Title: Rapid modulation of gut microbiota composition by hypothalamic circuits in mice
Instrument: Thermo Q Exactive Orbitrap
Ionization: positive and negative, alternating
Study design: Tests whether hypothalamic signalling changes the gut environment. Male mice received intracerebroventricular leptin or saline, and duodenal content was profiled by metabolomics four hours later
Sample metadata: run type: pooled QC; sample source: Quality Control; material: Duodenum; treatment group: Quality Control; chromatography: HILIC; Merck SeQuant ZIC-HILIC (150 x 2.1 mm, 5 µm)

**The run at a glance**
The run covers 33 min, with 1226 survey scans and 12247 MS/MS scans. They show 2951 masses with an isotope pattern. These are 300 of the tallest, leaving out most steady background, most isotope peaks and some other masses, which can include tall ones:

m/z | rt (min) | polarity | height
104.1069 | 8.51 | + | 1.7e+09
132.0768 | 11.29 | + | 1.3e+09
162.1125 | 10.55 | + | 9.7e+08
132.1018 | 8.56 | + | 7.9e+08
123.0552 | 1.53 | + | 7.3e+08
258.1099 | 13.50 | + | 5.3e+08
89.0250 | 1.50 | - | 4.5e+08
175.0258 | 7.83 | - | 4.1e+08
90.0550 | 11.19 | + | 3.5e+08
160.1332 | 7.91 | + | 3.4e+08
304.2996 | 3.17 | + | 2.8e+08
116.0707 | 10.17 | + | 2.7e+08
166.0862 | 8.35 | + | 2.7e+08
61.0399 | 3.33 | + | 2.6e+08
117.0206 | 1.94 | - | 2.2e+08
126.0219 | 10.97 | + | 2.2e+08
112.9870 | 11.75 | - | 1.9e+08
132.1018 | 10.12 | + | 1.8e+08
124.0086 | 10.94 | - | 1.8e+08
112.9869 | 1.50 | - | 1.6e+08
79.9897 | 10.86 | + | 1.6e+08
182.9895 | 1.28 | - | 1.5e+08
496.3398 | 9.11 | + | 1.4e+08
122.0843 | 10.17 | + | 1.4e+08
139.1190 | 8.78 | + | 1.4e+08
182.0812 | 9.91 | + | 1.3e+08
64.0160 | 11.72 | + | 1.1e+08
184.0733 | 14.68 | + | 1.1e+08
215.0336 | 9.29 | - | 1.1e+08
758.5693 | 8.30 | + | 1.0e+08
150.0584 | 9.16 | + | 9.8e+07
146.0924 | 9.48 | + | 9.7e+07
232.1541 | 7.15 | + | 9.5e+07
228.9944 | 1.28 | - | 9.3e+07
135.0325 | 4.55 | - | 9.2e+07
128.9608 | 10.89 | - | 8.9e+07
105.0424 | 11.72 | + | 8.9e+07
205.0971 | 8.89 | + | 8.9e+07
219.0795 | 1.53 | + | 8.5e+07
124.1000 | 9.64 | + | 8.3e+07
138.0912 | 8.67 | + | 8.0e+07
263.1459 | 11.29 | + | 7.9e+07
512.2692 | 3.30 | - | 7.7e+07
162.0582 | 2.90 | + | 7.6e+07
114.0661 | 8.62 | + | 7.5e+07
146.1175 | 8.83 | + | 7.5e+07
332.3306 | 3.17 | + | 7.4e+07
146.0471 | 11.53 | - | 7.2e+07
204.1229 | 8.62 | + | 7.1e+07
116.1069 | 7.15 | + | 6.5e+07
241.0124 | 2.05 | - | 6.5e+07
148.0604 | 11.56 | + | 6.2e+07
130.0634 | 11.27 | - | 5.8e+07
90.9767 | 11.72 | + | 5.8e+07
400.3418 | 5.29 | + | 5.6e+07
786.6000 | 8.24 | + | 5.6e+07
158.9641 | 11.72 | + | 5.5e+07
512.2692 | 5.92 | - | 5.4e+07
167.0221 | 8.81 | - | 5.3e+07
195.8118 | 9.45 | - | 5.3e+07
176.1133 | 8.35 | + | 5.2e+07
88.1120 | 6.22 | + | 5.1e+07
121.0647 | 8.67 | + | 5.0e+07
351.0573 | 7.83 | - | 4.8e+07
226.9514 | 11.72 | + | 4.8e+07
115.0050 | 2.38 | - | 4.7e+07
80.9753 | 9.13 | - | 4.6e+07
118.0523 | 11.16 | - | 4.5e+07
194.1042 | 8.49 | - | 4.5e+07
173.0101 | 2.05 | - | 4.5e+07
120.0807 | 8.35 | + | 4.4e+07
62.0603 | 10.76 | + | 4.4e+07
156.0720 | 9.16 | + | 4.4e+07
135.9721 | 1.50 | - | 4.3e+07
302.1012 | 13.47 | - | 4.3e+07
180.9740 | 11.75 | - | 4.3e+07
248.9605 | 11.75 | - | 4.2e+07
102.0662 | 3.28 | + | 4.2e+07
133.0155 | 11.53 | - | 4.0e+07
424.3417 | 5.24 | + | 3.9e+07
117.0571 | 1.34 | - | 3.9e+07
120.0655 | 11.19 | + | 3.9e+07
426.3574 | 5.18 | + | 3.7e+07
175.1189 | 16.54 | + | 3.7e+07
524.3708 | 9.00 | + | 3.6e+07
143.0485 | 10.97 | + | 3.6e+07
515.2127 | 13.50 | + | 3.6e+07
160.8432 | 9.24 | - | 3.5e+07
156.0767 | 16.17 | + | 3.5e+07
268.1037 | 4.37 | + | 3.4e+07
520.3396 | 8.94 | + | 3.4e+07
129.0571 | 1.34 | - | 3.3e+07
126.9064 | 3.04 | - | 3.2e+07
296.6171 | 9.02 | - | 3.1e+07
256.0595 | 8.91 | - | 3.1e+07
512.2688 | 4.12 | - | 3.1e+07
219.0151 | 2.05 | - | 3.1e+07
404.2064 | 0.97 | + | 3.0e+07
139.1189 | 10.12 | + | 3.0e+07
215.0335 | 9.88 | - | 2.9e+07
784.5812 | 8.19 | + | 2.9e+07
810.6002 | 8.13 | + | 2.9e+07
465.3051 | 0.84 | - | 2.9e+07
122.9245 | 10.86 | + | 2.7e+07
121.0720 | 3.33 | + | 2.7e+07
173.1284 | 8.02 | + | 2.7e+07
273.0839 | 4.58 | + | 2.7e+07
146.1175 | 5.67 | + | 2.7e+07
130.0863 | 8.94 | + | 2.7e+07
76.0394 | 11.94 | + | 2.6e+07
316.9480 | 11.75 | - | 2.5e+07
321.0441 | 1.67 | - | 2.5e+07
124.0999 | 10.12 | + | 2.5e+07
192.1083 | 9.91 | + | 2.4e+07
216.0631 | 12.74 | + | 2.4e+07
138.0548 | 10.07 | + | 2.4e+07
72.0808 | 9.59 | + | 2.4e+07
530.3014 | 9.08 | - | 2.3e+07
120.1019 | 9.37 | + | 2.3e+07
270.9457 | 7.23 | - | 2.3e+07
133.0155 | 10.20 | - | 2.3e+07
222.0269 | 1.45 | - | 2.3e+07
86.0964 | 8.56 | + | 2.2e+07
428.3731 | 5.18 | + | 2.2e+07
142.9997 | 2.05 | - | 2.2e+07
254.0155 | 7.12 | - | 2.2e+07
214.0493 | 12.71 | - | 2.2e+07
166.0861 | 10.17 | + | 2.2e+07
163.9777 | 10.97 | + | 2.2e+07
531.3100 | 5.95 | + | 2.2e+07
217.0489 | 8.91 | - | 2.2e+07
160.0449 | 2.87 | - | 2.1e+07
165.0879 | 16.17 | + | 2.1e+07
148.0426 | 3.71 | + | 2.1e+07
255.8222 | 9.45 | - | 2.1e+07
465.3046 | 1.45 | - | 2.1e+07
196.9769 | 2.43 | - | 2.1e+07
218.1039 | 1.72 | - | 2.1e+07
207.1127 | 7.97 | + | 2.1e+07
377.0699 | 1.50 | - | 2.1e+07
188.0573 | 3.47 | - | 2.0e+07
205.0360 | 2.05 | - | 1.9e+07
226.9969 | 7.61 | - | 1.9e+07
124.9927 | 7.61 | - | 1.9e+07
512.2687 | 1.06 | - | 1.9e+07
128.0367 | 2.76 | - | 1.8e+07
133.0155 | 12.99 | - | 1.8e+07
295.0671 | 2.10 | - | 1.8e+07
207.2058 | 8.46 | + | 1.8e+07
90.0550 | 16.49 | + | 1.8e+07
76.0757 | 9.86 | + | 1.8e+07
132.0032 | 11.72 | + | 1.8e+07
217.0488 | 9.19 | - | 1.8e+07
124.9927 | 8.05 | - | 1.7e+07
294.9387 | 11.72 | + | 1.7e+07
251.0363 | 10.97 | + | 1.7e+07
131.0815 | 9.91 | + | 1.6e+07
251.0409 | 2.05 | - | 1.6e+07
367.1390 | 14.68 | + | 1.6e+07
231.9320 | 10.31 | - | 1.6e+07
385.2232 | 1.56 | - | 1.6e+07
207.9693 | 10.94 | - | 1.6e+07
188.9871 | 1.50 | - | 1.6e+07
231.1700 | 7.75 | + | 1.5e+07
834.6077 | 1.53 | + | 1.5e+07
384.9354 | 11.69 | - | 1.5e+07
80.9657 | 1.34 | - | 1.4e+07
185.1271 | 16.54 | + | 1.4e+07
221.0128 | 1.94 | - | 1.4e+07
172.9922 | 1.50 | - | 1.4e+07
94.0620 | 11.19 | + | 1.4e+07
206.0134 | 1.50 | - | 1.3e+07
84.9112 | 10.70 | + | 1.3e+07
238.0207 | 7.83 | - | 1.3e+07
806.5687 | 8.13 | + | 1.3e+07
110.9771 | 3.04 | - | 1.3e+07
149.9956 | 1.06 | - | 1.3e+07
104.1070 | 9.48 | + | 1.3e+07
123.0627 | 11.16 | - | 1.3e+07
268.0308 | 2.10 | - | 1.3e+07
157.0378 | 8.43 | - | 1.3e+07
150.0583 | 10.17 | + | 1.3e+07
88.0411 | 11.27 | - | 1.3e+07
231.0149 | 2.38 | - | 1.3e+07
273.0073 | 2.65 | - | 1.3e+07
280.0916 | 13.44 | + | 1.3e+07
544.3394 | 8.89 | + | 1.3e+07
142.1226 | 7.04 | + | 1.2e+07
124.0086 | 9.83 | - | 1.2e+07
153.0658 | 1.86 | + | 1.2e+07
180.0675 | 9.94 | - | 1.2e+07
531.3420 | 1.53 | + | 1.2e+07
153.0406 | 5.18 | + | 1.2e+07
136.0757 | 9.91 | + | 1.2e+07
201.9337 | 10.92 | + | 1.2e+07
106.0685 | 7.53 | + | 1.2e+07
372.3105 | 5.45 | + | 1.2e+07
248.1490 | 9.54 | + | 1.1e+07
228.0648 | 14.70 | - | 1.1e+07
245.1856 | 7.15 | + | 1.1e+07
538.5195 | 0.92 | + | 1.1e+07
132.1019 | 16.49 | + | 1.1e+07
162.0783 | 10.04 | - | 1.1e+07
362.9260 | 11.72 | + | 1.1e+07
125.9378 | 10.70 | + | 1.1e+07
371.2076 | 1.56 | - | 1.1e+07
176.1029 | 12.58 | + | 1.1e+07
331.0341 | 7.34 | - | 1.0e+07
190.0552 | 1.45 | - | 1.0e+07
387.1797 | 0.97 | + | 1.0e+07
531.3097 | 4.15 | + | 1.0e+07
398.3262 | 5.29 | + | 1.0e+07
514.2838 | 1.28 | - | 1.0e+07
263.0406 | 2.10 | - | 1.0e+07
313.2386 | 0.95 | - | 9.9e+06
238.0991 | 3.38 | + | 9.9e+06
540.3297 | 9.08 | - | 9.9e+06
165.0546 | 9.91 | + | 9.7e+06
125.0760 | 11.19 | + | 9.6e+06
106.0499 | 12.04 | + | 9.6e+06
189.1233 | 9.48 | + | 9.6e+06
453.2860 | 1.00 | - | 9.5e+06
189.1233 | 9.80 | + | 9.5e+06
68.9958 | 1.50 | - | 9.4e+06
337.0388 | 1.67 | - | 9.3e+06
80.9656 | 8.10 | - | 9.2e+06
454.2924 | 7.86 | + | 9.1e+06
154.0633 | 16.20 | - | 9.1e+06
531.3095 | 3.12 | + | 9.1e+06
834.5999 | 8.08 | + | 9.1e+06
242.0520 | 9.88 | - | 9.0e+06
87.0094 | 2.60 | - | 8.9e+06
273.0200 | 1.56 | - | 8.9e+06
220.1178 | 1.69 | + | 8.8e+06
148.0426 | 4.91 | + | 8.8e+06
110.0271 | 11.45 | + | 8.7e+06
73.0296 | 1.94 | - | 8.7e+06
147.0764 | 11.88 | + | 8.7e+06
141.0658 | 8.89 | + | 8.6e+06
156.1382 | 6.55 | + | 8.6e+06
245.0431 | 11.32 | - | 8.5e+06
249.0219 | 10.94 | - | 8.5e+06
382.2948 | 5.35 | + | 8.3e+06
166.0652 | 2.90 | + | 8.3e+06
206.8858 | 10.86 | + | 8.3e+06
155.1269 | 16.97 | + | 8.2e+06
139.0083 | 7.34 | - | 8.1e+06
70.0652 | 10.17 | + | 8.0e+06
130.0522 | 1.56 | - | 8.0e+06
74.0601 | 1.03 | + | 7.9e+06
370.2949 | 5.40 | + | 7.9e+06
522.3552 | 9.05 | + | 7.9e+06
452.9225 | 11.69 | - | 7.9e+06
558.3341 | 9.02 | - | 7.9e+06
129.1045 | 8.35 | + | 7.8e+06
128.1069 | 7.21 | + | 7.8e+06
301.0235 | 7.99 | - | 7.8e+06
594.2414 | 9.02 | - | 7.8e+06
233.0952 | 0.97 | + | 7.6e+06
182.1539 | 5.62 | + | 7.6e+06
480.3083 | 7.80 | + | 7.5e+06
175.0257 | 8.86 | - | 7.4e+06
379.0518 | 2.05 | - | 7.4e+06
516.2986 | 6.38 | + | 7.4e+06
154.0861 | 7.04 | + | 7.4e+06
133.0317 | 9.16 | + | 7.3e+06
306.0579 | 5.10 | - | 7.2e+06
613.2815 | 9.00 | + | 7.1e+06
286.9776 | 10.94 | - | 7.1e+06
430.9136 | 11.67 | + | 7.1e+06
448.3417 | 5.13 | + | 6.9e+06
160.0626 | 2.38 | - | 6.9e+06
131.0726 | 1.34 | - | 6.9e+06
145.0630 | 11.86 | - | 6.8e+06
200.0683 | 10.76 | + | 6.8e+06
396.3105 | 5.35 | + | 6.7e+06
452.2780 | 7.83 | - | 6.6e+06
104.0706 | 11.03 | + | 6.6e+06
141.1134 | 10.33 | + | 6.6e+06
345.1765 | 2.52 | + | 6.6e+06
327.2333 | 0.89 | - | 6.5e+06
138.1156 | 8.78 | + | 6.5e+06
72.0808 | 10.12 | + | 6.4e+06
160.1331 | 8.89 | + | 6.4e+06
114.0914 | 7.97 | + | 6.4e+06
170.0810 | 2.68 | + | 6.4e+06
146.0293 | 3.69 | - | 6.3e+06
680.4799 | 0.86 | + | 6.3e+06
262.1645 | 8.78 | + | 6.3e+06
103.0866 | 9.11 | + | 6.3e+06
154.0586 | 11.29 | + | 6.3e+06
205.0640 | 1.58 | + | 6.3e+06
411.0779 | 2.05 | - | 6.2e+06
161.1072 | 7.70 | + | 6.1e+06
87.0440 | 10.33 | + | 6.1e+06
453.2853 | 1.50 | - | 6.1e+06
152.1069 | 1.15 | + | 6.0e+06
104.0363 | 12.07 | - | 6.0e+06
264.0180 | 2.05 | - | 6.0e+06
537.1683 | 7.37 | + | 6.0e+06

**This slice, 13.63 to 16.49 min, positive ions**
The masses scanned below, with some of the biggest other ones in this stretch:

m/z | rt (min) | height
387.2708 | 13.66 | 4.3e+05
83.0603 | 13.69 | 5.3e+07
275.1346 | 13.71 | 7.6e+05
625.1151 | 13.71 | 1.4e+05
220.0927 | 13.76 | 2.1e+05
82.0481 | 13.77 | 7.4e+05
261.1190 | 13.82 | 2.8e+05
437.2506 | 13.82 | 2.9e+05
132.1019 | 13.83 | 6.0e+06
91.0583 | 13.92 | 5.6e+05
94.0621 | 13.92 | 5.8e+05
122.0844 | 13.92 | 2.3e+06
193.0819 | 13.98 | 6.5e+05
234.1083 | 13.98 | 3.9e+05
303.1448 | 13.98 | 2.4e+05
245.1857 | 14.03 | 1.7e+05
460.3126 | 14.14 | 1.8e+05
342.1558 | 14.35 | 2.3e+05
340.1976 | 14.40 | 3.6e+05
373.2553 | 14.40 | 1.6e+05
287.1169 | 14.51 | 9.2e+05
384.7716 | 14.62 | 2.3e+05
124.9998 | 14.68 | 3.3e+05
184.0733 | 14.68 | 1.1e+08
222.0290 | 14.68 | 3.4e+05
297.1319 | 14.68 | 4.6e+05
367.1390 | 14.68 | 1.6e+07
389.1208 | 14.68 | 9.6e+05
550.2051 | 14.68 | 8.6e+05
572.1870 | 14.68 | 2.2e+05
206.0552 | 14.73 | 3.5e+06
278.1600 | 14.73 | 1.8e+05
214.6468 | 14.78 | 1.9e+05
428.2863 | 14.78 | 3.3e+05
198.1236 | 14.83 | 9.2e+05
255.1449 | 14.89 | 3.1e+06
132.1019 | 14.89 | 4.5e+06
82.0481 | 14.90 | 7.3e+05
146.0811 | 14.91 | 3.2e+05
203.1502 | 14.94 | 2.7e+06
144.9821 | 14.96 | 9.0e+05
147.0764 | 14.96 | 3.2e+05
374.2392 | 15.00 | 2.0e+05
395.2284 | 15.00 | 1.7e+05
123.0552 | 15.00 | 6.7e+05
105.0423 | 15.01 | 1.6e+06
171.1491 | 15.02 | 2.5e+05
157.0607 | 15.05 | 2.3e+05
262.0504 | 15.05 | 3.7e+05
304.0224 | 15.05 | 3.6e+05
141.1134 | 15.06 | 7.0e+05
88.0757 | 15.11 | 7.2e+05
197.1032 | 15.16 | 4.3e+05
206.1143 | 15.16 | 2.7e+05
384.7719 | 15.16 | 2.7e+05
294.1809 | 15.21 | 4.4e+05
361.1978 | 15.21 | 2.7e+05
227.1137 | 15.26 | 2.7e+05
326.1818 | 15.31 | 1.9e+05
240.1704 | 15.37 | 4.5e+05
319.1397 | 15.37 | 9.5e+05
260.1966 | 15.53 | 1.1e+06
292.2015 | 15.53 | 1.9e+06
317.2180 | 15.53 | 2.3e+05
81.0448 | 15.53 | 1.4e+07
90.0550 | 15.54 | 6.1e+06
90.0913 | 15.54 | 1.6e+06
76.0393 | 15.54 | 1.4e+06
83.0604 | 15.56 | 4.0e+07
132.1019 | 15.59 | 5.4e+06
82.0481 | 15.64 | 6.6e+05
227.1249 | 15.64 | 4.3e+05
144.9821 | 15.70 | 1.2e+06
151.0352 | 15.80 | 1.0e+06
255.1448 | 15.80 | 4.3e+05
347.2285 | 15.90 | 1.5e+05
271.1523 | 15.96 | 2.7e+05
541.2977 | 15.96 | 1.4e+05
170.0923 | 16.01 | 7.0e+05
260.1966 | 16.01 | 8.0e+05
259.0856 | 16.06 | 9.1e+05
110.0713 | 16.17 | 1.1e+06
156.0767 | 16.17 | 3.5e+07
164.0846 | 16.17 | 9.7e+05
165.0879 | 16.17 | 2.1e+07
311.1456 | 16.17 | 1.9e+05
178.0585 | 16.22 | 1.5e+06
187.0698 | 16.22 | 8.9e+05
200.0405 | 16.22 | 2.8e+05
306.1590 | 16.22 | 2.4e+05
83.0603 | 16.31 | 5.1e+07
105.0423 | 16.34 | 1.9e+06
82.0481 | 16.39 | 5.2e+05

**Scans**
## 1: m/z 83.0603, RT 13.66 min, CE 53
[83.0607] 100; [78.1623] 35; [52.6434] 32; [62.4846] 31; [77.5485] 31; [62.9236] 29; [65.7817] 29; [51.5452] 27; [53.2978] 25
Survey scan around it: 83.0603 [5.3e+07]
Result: Composition C4H7N2+; not identified further. This scan alone may not settle the call. Much of the strong signal is not assigned to this ion.

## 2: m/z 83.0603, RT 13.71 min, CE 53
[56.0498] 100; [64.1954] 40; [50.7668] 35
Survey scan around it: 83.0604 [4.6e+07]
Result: Tentatively Fomepizole, Cc1cn[nH]c1 (C4H6N2, [M+H]+). This scan alone may not settle the call. Estimated probability 0.60.
Candidates for C4H6N2 [M+H]+, with the chance of each:
  60% Fomepizole, Cc1cn[nH]c1
  8% 4-methylimidazole, Cc1cnc[nH]1
  32% not listed
Peak formulas, by exact mass:
  m/z 56.0498 C3H6N+ (HCN lost)

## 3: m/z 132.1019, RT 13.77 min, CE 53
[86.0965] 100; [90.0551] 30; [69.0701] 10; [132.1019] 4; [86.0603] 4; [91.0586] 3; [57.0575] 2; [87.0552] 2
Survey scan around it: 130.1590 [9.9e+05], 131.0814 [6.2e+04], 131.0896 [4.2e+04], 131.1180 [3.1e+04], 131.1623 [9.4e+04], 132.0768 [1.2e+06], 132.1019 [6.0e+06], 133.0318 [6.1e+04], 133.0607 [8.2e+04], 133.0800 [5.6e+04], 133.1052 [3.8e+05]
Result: [M+H]+ of C6H13NO2; a weak lead is Leucine, CC(C)CC(N)C(=O)O or something close to it. Estimated probability 0.55.
Peak formulas, by exact mass:
  m/z 132.1019 precursor
  m/z 90.0551 C3H8NO2+ (C3H6 lost)
  m/z 86.0965 C5H12N+ (CH2O2 lost)
  m/z 86.0603 C4H8NO+ (C2H6O lost)
  m/z 69.0701 C5H9+ (CH5NO2 lost)

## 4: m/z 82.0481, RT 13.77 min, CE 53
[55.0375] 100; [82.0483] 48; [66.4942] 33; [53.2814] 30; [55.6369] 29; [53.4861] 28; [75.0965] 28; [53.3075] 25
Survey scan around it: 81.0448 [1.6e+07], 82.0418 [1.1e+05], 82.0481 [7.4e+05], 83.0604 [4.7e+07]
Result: Composition C4H5N2+; not identified further. What was isolated is the M+1 isotope of that ion.

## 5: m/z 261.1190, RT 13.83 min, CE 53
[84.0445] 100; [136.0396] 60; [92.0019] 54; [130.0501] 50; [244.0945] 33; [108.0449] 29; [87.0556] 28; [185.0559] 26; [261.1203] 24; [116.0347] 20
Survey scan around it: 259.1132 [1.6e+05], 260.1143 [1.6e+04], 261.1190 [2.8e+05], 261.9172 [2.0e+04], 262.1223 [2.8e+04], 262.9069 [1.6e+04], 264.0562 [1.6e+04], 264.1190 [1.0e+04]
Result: Ion C9H17N4O5+, likely [M+H]+ of C9H16N4O5; structure open. Estimated probability 0.94. Class: Carboxylic acids and derivatives.
Candidates for C9H16N4O5 [M+H]+, with the chance of each:
  53% Asn-Gln, NC(=O)CCC(NC(=O)C(N)CC(N)=O)C(=O)O
  10% Glutaminyl-asparagine, NC(=O)CCC(N)C(=O)NC(CC(N)=O)C(=O)O
  37% not listed
Peak formulas, by exact mass:
  m/z 261.1203 precursor
  m/z 185.0559 C7H9N2O4+ (C2H8N2O lost)
  m/z 136.0396 C7H6NO2+
  m/z 130.0501 C5H8NO3+
  m/z 116.0347 C4H6NO3+
  m/z 108.0449 C6H6NO+
  m/z 87.0556 C3H7N2O+
  m/z 84.0445 C4H6NO+

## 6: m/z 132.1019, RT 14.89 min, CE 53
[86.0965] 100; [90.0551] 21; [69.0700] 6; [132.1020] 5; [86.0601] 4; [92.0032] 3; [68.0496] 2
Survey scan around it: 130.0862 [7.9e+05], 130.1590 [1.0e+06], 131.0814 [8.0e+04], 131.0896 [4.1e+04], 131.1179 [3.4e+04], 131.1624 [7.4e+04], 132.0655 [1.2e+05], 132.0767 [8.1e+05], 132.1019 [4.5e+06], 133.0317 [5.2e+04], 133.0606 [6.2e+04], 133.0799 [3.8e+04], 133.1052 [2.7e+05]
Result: [M+H]+ of C6H13NO2; a weak lead is Leucine, CC(C)CC(N)C(=O)O or something close to it. Estimated probability 0.55.
Peak formulas, by exact mass:
  m/z 132.1020 precursor
  m/z 90.0551 C3H8NO2+ (C3H6 lost)
  m/z 86.0965 C5H12N+ (CH2O2 lost)
  m/z 69.0700 C5H9+ (CH5NO2 lost)

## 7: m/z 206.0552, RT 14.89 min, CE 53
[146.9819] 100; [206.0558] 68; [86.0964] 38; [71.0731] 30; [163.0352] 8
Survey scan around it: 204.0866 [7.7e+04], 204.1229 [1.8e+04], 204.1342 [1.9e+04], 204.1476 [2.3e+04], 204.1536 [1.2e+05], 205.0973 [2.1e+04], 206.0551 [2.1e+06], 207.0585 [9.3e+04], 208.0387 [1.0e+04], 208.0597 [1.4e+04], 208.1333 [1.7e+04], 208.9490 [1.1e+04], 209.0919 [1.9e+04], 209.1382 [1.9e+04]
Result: [M+Na]+ of C5H14NO4P, probably Phosphocholine, C[N+](C)(C)CCOP(=O)([O-])O. Estimated probability 0.88.
Candidates for C5H14NO4P [M+Na]+, with the chance of each:
  88% Phosphocholine, C[N+](C)(C)CCOP(=O)([O-])O
  12% not listed
Peak formulas, by exact mass:
  m/z 206.0558 precursor
  m/z 146.9819 C2H5NaO4P+ (C3H9N lost)
  m/z 86.0964 C5H12N+

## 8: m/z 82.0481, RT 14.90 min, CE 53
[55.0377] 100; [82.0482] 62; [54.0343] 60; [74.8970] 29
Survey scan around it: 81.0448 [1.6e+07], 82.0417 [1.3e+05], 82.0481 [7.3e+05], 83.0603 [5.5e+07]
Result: Composition C4H5N2+; not identified further. What was isolated is the M+1 isotope of that ion.

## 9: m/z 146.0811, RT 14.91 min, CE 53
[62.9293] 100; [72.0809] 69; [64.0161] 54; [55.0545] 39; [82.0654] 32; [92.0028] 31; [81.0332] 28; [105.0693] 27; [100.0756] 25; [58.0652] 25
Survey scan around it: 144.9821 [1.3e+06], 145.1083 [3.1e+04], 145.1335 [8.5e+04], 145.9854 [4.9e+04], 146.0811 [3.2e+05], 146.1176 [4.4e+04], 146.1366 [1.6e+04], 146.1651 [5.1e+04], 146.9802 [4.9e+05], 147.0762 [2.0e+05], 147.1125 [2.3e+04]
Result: Ion C6H12NO3+, likely [M+H]+ of C6H11NO3; structure open. Estimated probability 0.90.
Candidates for C6H11NO3 [M+H]+, with the chance of each:
  7% O=C(O)C1CCC(O)CN1
  5% 3-amino-4-methyl-2-oxopentanoic acid, CC(C)C(N)C(=O)C(=O)O
  5% 2-formamido-3-methylbutanoic acid, CC(C)C(NC=O)C(=O)O
  83% not listed
Peak formulas, by exact mass:
  m/z 100.0756 C5H10NO+ (CH2O2 lost)
  m/z 82.0654 C5H8N+ (CH2O2 + H2O lost)
  m/z 81.0332 C5H5O+
  m/z 72.0809 C4H10N+ (C2H2O3 lost)
  m/z 58.0652 C3H8N+ (C3H4O3 lost)
  m/z 55.0545 C4H7+ (C2H5NO3 lost)

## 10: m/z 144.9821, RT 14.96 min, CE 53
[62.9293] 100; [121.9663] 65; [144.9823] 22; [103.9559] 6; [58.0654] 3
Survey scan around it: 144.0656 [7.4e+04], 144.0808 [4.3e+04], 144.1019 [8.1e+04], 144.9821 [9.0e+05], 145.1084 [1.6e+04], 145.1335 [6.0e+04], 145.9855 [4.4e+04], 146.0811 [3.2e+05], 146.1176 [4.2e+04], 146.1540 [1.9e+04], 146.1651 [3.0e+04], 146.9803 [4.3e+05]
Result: Likely inorganic or metal-containing ion. Estimated probability 0.80.

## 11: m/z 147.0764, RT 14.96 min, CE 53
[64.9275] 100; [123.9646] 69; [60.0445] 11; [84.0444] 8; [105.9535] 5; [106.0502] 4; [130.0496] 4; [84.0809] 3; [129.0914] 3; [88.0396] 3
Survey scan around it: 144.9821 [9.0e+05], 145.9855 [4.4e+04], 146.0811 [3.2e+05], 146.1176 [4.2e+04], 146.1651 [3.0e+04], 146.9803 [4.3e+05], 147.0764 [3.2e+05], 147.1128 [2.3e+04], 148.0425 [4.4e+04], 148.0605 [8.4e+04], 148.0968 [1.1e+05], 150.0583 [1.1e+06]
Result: Composition C5H11N2O3+; not identified further. Much of the strong signal is not assigned to this ion. The spectrum may be mixed.

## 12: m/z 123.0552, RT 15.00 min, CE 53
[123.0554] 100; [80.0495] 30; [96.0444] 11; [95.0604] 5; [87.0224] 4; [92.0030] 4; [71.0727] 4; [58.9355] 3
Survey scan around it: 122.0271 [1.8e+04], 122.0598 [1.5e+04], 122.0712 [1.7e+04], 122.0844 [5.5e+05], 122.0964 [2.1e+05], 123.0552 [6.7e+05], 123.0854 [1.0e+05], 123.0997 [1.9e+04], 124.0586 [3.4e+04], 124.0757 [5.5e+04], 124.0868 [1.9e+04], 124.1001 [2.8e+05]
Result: [M+H]+ of C6H6N2O, probably Nicotinamide, NC(=O)c1cccnc1. Estimated probability 0.87.
Candidates for C6H6N2O [M+H]+, with the chance of each:
  87% Nicotinamide, NC(=O)c1cccnc1
  4% Isonicotinamide, NC(=O)c1ccncc1
  9% not listed
Peak formulas, by exact mass:
  m/z 123.0554 precursor
  m/z 96.0444 C5H6NO+ (HCN lost)
  m/z 95.0604 C5H7N2+ (CO lost)
  m/z 80.0495 C5H6N+ (HNCO lost)

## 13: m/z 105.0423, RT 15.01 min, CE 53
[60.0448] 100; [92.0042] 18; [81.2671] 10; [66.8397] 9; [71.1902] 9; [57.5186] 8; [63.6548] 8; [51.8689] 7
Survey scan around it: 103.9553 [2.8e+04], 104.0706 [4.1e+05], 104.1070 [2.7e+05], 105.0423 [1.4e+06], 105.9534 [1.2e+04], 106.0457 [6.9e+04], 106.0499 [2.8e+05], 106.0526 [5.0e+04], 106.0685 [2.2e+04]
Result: Composition C4H6N2Na+; not identified further. This ion alone may not settle the call. Much of the strong signal is not assigned to this ion.

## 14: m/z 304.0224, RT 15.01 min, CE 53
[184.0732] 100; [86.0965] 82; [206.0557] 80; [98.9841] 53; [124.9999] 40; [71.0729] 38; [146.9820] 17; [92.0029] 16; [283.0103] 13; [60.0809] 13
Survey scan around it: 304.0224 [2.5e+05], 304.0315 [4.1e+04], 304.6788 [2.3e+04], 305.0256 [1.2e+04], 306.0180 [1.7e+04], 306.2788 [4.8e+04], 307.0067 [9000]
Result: By mass alone: 86.0965 C5H12N+, 60.0809 C3H10N+. Formula: undetermined. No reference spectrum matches.

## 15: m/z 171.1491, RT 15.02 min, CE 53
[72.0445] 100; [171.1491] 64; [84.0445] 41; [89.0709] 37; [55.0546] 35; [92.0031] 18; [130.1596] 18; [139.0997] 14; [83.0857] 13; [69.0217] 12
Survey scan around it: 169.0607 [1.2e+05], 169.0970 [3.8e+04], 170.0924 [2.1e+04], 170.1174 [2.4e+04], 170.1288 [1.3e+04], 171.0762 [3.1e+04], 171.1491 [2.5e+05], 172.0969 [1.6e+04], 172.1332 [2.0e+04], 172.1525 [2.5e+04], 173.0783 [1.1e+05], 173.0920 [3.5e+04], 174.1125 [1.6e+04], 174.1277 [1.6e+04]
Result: Tentatively 3-Cyclohexyl-1,1-dimethylurea, CN(C)C(=O)NC1CCCCC1 (C9H18N2O, [M+H]+). Estimated probability 0.59.
Candidates for C9H18N2O [M+H]+, with the chance of each:
  59% 3-Cyclohexyl-1,1-dimethylurea, CN(C)C(=O)NC1CCCCC1
  10% N,N,4,4,6-pentamethyl-5,6-dihydro-1,3-oxazin-2-amine, CC1CC(C)(C)N=C(N(C)C)O1
  31% not listed
Peak formulas, by exact mass:
  m/z 171.1491 precursor
  m/z 89.0709 C3H9N2O+ (C6H10 lost)
  m/z 84.0445 C4H6NO+ (C5H13N lost)
  m/z 83.0857 C6H11+ (C3H8N2O lost)
  m/z 72.0445 C3H6NO+ (C6H13N lost)
  m/z 55.0546 C4H7+

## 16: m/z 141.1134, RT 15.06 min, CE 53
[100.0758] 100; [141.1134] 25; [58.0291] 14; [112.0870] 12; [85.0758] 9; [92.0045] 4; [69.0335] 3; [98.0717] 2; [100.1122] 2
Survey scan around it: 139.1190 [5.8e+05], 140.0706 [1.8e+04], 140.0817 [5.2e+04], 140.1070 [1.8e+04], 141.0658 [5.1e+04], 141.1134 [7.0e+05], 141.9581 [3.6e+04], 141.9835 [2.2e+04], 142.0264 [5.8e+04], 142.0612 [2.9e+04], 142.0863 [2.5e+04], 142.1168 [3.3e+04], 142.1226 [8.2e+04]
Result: Composition C6H13N4+; not identified further.

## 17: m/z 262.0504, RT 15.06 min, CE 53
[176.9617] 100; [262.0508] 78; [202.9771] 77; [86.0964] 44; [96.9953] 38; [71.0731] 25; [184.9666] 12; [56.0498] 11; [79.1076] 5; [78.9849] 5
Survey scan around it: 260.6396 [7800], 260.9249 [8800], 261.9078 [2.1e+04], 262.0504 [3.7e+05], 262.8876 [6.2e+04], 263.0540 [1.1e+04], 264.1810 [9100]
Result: Precursor loses C3H9N to 202.9771. By mass alone: 56.0498 C3H6N+. Ranked ion formulas (unconfirmed): C6H17NO6PS+, score 0.21; C11H13NNaO3S+, score 0.09. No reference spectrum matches.

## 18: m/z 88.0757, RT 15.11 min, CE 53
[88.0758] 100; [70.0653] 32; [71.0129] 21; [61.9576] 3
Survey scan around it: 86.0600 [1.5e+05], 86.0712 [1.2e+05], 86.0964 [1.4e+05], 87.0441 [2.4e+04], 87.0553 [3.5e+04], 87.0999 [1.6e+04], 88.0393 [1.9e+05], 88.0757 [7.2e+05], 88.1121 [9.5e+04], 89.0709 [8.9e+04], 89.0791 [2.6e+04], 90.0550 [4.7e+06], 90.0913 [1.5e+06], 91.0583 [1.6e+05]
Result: Ion C4H10NO+, likely [M+H]+ of C4H9NO; structure open. Estimated probability 0.81.
Candidates for C4H9NO [M+H]+, with the chance of each:
  26% 2-(1-Aziridinyl)ethanol, OCCN1CC1
  6% 2-aminobut-3-en-2-ol, C=CC(C)(N)O
  5% 3-aminobut-3-en-2-ol, C=C(N)C(C)O
  63% not listed
Peak formulas, by exact mass:
  m/z 88.0758 precursor
  m/z 70.0653 C4H8N+ (H2O lost)

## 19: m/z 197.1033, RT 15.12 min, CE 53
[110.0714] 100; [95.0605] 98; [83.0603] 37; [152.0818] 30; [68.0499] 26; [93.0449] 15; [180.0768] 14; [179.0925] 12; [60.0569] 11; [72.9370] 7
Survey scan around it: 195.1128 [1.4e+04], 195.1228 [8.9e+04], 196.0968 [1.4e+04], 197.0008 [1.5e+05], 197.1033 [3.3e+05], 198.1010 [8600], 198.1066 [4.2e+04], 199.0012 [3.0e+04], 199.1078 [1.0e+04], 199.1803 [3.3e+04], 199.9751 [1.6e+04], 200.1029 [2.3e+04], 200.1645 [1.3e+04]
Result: Ion C8H13N4O2+, likely [M+H]+ of C8H12N4O2; structure open. Estimated probability 0.90. Class: Carboxylic acids and derivatives.
Candidates for C8H12N4O2 [M+H]+, with the chance of each:
  43% 2-acetamido-3-(1H-imidazol-5-yl)propanamide, CC(=O)NC(Cc1cnc[nH]1)C(N)=O
  32% N-acetyl-2-amino-3-(1H-imidazol-5-yl)propanamide, CC(=O)NC(=O)C(N)Cc1cnc[nH]1
  25% not listed
Peak formulas, by exact mass:
  m/z 180.0768 C8H10N3O2+ (NH3 lost)
  m/z 179.0925 C8H11N4O+ (H2O lost)
  m/z 152.0818 C7H10N3O+ (CH3NO lost)
  m/z 110.0714 C5H8N3+ (C3H5NO2 lost)
  m/z 95.0605 C5H7N2+
  m/z 93.0449 C5H5N2+
  m/z 83.0603 C4H7N2+
  m/z 68.0499 C4H6N+

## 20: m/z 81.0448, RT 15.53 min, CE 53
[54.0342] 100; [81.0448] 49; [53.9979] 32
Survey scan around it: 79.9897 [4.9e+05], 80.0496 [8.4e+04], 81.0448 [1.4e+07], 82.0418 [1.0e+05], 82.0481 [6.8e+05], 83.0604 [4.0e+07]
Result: Ion C4H5N2+, likely [M+H]+ of C4H4N2; structure open. Estimated probability 0.71.
Candidates for C4H4N2 [M+H]+, with the chance of each:
  37% Pyrimidine, c1cncnc1
  17% Pyrazine, c1cnccn1
  6% Pyridazine, c1ccnnc1
  40% not listed
Peak formulas, by exact mass:
  m/z 81.0448 precursor
  m/z 54.0342 C3H4N+ (HCN lost)

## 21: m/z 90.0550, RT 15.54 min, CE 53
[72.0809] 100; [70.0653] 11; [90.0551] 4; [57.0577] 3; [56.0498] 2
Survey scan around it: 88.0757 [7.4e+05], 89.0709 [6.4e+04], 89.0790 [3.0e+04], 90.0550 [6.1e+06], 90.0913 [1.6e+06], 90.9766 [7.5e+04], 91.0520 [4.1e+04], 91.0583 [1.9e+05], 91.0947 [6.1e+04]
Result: Composition C3H8NO2+; not identified further. Much of the strong signal is not assigned to this ion.

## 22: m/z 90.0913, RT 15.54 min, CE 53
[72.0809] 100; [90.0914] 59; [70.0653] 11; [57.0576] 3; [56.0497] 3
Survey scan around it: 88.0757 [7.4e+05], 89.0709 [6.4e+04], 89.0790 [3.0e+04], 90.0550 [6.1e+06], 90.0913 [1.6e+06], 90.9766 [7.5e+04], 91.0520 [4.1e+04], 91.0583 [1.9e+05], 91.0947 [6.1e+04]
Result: [M+H]+ of C4H11NO, probably Dimethylethanolamine, CN(C)CCO. Estimated probability 0.77. The spectrum may be mixed.
Candidates for C4H11NO [M+H]+, with the chance of each:
  77% Dimethylethanolamine, CN(C)CCO
  23% not listed
Peak formulas, by exact mass:
  m/z 90.0914 precursor
  m/z 72.0809 C4H10N+ (H2O lost)

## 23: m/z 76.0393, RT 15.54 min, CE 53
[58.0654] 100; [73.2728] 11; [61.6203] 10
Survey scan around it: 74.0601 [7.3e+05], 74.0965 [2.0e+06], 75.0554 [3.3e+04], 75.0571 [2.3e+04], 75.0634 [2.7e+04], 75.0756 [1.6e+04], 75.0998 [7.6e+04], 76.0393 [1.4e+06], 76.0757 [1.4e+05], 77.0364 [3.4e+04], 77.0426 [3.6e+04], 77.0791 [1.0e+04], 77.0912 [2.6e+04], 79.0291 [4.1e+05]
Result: Composition C2H6NO2+; not identified further. This scan alone may not settle the call. Much of the strong signal is not assigned to this ion.

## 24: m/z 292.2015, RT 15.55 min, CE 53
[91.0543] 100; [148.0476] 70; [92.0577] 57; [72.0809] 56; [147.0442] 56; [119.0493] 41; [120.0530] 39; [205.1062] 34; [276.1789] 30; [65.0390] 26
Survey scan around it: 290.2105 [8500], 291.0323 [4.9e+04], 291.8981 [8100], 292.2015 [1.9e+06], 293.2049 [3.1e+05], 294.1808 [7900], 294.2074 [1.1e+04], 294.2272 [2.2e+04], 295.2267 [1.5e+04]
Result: Ion C16H26N3O2+, likely [M+H]+ of C16H25N3O2; structure open. This scan alone may not settle the call. Estimated probability 0.92.
Candidates for C16H25N3O2 [M+H]+, with the chance of each:
  17% NCCCCNCCCNC(=O)C=Cc1ccc(O)cc1 (in silico)
  12% p-Coumaroyl spermidine, NCCCNCCCCNC(=O)C=Cc1ccc(O)cc1
  71% not listed
Peak formulas, by exact mass:
  m/z 147.0442 C9H7O2+
  m/z 119.0493 C8H7O+
  m/z 91.0543 C7H7+
  m/z 72.0809 C4H10N+
  m/z 65.0390 C5H5+

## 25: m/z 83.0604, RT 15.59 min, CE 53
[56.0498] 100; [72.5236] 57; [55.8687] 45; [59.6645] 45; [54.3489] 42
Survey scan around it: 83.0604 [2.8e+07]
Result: Composition C4H7N2+; not identified further. This scan alone may not settle the call. Much of the strong signal is not assigned to this ion.

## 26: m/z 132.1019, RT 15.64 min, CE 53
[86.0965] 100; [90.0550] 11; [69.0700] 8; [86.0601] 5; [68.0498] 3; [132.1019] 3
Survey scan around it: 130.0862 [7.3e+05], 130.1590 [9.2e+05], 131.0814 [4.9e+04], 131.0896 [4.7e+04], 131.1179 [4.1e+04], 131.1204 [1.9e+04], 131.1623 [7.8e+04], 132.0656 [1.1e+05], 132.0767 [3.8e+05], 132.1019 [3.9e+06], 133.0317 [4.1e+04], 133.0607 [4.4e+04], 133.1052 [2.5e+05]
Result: [M+H]+ of C6H13NO2; a weak lead is Leucine, CC(C)CC(N)C(=O)O or something close to it. Estimated probability 0.55. Class: Carboxylic acids and derivatives.
Peak formulas, by exact mass:
  m/z 132.1019 precursor
  m/z 90.0550 C3H8NO2+ (C3H6 lost)
  m/z 86.0965 C5H12N+ (CH2O2 lost)
  m/z 86.0601 C4H8NO+ (C2H6O lost)
  m/z 69.0700 C5H9+ (CH5NO2 lost)

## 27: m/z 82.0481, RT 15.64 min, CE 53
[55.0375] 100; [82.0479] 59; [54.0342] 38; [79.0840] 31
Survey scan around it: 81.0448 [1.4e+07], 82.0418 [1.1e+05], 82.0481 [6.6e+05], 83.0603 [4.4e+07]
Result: Composition C4H5N2+; not identified further. What was isolated is the M+1 isotope of that ion.

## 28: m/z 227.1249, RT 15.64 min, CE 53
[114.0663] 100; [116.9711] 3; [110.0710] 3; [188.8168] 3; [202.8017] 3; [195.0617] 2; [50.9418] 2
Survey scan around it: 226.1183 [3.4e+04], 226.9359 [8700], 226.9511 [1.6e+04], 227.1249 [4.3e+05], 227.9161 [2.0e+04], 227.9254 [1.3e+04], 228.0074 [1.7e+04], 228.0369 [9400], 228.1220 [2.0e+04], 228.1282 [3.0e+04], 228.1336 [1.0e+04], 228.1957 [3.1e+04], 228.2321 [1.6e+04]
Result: Composition C8H15N6O2+; not identified further. This scan alone may not settle the call. Estimated probability 0.97.
Peak formulas, by exact mass:
  m/z 114.0663 C4H8N3O+

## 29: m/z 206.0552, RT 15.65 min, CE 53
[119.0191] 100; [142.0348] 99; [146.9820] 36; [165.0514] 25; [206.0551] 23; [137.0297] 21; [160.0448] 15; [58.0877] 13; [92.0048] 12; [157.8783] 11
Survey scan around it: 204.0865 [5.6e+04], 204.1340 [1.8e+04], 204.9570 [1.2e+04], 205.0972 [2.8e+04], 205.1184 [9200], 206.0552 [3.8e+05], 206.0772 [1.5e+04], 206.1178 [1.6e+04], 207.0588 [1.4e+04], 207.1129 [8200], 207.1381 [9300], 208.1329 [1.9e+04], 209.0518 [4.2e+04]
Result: Composition C5H14NNaO4P+; not identified further. This scan alone may not settle the call.

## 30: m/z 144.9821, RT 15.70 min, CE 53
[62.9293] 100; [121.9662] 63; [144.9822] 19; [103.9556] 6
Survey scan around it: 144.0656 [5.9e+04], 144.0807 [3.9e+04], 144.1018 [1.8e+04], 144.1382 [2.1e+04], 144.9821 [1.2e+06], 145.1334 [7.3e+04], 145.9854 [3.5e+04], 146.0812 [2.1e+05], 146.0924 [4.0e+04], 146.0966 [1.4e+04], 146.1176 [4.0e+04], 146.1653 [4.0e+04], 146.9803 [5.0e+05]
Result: Likely inorganic or metal-containing ion. Estimated probability 0.80.

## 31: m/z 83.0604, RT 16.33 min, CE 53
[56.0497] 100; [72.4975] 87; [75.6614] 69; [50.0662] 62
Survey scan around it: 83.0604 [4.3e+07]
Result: Composition C4H7N2+; not identified further. This scan alone may not settle the call. Much of the strong signal is not assigned to this ion.

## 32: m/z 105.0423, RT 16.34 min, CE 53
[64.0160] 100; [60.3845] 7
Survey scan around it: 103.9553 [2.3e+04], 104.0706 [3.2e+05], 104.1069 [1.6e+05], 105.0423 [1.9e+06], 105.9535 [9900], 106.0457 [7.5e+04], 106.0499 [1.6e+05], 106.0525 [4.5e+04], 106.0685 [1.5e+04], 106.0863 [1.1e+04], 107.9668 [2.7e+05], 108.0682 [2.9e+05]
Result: Composition C4H6N2Na+; not identified further. This ion alone may not settle the call. Estimated probability 0.98.
Peak formulas, by exact mass:
  m/z 64.0160 C2H3NNa+ (C2H3N lost)

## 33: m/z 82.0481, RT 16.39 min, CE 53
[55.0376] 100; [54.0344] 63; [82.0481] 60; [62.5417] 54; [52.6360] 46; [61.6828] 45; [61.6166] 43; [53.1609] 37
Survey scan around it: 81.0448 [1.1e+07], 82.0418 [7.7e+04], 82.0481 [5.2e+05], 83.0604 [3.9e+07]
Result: Composition C4H5N2+; not identified further. What was isolated is the M+1 isotope of that ion.

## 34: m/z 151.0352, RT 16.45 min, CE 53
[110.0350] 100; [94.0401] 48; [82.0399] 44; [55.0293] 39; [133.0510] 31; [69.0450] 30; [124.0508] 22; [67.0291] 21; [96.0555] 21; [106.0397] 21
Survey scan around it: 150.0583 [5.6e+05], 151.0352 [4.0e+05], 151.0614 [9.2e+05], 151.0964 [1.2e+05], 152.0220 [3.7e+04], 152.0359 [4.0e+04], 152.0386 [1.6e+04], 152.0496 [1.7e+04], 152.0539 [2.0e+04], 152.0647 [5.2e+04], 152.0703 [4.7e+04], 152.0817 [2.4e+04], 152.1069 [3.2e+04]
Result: By mass alone: 96.0555 C4H6N3+, 82.0399 C3H4N3+. Formula: undetermined. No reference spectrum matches. The spectrum may be mixed.

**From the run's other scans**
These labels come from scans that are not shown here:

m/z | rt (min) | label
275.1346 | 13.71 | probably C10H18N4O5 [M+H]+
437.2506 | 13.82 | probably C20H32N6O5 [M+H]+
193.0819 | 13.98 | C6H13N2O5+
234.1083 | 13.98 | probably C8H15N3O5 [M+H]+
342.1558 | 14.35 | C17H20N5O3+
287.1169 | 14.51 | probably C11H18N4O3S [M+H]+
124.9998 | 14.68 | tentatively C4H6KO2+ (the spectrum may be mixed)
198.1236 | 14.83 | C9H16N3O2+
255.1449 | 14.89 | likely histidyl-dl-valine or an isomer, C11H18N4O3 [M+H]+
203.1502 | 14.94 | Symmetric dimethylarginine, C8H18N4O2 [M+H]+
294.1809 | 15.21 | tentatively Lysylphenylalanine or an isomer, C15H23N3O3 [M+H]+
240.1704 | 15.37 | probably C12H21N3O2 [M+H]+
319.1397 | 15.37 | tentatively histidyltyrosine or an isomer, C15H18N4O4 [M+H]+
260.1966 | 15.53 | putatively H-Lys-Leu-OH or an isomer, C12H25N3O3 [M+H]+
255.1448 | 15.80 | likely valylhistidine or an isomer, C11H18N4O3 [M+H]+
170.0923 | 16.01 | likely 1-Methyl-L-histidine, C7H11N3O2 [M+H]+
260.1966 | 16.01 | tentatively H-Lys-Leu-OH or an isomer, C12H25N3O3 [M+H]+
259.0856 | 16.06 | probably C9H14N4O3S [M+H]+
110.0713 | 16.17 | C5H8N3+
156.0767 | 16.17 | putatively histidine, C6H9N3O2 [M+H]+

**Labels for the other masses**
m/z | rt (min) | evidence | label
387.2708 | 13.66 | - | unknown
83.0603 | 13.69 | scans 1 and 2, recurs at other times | tentatively Fomepizole, C4H6N2 [M+H]+ (perhaps background, or a peak's tail)
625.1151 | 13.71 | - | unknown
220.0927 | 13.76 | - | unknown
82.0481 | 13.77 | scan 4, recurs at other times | perhaps an isotope peak of C4H5N2+ (perhaps background, or a peak's tail)
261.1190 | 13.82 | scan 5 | probably C9H16N4O5 [M+H]+
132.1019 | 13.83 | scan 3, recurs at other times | tentatively Leucine or an isomer, C6H13NO2 [M+H]+ (perhaps background, or a peak's tail)
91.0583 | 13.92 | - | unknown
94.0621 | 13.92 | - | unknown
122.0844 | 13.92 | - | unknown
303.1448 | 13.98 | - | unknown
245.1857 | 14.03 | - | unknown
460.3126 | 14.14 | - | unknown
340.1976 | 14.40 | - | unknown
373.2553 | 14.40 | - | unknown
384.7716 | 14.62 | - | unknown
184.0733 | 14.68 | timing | probably [M+H]+ of the molecule that gives 206.0552 (likely Phosphocholine)
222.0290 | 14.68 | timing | probably [M+K]+ of the molecule that gives 206.0552 (likely Phosphocholine)
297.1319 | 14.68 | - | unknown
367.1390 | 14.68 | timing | probably [2M+H]+ of the molecule that gives 206.0552 (likely Phosphocholine)
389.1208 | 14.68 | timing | probably [2M+Na]+ of the molecule that gives 206.0552 (likely Phosphocholine)
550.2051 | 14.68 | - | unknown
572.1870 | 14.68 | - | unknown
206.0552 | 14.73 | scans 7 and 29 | likely Phosphocholine, C5H14NO4P [M+Na]+
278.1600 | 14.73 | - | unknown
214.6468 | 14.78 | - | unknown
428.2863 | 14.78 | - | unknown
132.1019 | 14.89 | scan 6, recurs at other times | tentatively Leucine or an isomer, C6H13NO2 [M+H]+ (perhaps background, or a peak's tail)
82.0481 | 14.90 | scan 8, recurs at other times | perhaps an isotope peak of C4H5N2+ (perhaps background, or a peak's tail)
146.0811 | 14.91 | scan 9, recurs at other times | probably C6H11NO3 [M+H]+ (perhaps background, or a peak's tail)
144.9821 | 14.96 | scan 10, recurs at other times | probably an inorganic or metal-containing ion (perhaps background, or a peak's tail)
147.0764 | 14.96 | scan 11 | probably C5H11N2O3+ (the spectrum may be mixed)
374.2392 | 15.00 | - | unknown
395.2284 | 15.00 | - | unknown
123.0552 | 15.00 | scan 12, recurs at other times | likely Nicotinamide, C6H6N2O [M+H]+ (perhaps background, or a peak's tail)
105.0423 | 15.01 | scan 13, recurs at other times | probably C4H6N2Na+ (the spectrum may be mixed) (perhaps background, or a peak's tail)
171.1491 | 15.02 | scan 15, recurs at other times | tentatively 3-Cyclohexyl-1,1-dimethylurea, C9H18N2O [M+H]+ (perhaps background, or a peak's tail)
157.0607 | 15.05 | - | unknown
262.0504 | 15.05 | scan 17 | unknown
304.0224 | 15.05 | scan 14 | unknown
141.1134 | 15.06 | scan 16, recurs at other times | probably C6H13N4+ (perhaps background, or a peak's tail)
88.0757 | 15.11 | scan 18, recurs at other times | probably C4H9NO [M+H]+ (perhaps background, or a peak's tail)
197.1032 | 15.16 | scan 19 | probably C8H12N4O2 [M+H]+
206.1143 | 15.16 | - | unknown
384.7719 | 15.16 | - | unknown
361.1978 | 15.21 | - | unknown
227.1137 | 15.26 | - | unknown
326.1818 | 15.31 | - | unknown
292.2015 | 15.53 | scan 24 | probably C16H25N3O2 [M+H]+
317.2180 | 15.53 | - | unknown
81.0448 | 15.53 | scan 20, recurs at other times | probably C4H4N2 [M+H]+ (perhaps background, or a peak's tail)
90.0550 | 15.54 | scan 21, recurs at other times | probably C3H8NO2+ (the spectrum may be mixed) (perhaps background, or a peak's tail)
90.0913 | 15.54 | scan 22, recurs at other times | likely Dimethylethanolamine, C4H11NO [M+H]+ (the spectrum may be mixed) (perhaps background, or a peak's tail)
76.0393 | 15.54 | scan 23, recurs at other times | probably C2H6NO2+ (the spectrum may be mixed) (perhaps background, or a peak's tail)
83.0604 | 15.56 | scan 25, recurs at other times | probably C4H7N2+ (the spectrum may be mixed) (perhaps background, or a peak's tail)
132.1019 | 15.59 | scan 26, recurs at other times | tentatively Leucine or an isomer, C6H13NO2 [M+H]+ (perhaps background, or a peak's tail)
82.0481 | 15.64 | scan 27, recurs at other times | perhaps an isotope peak of C4H5N2+ (perhaps background, or a peak's tail)
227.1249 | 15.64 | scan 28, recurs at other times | probably C8H15N6O2+ (perhaps background, or a peak's tail)
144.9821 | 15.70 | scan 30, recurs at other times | probably an inorganic or metal-containing ion (perhaps background, or a peak's tail)
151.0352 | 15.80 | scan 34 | unknown
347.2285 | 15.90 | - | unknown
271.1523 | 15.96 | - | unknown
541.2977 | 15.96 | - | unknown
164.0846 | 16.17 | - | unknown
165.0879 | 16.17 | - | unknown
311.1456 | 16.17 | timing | probably [2M+H]+ of the molecule that gives 156.0767 (putatively histidine)
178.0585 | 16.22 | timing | probably [M+Na]+ of the molecule that gives 156.0767 (putatively histidine)
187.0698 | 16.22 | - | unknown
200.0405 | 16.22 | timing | probably [M+2Na-H]+ of the molecule that gives 156.0767 (putatively histidine)
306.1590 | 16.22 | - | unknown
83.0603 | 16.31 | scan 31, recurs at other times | probably C4H7N2+ (the spectrum may be mixed) (perhaps background, or a peak's tail)
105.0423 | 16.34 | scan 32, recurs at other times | probably C4H6N2Na+ (perhaps background, or a peak's tail)
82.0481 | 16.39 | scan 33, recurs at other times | perhaps an isotope peak of C4H5N2+ (perhaps background, or a peak's tail)

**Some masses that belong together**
- At 14.73 min, 5 masses probably come from one molecule, likely Phosphocholine (C5H14NO4P): 206.0552 [M+Na]+, 184.0733 [M+H]+, 222.0290 [M+K]+, 367.1390 [2M+H]+ and 389.1208 [2M+Na]+.
- At 16.17 min, 4 masses probably come from one molecule, putatively histidine (C6H9N3O2): 156.0767 [M+H]+, 178.0585 [M+Na]+, 200.0405 [M+2Na-H]+ and 311.1456 [2M+H]+.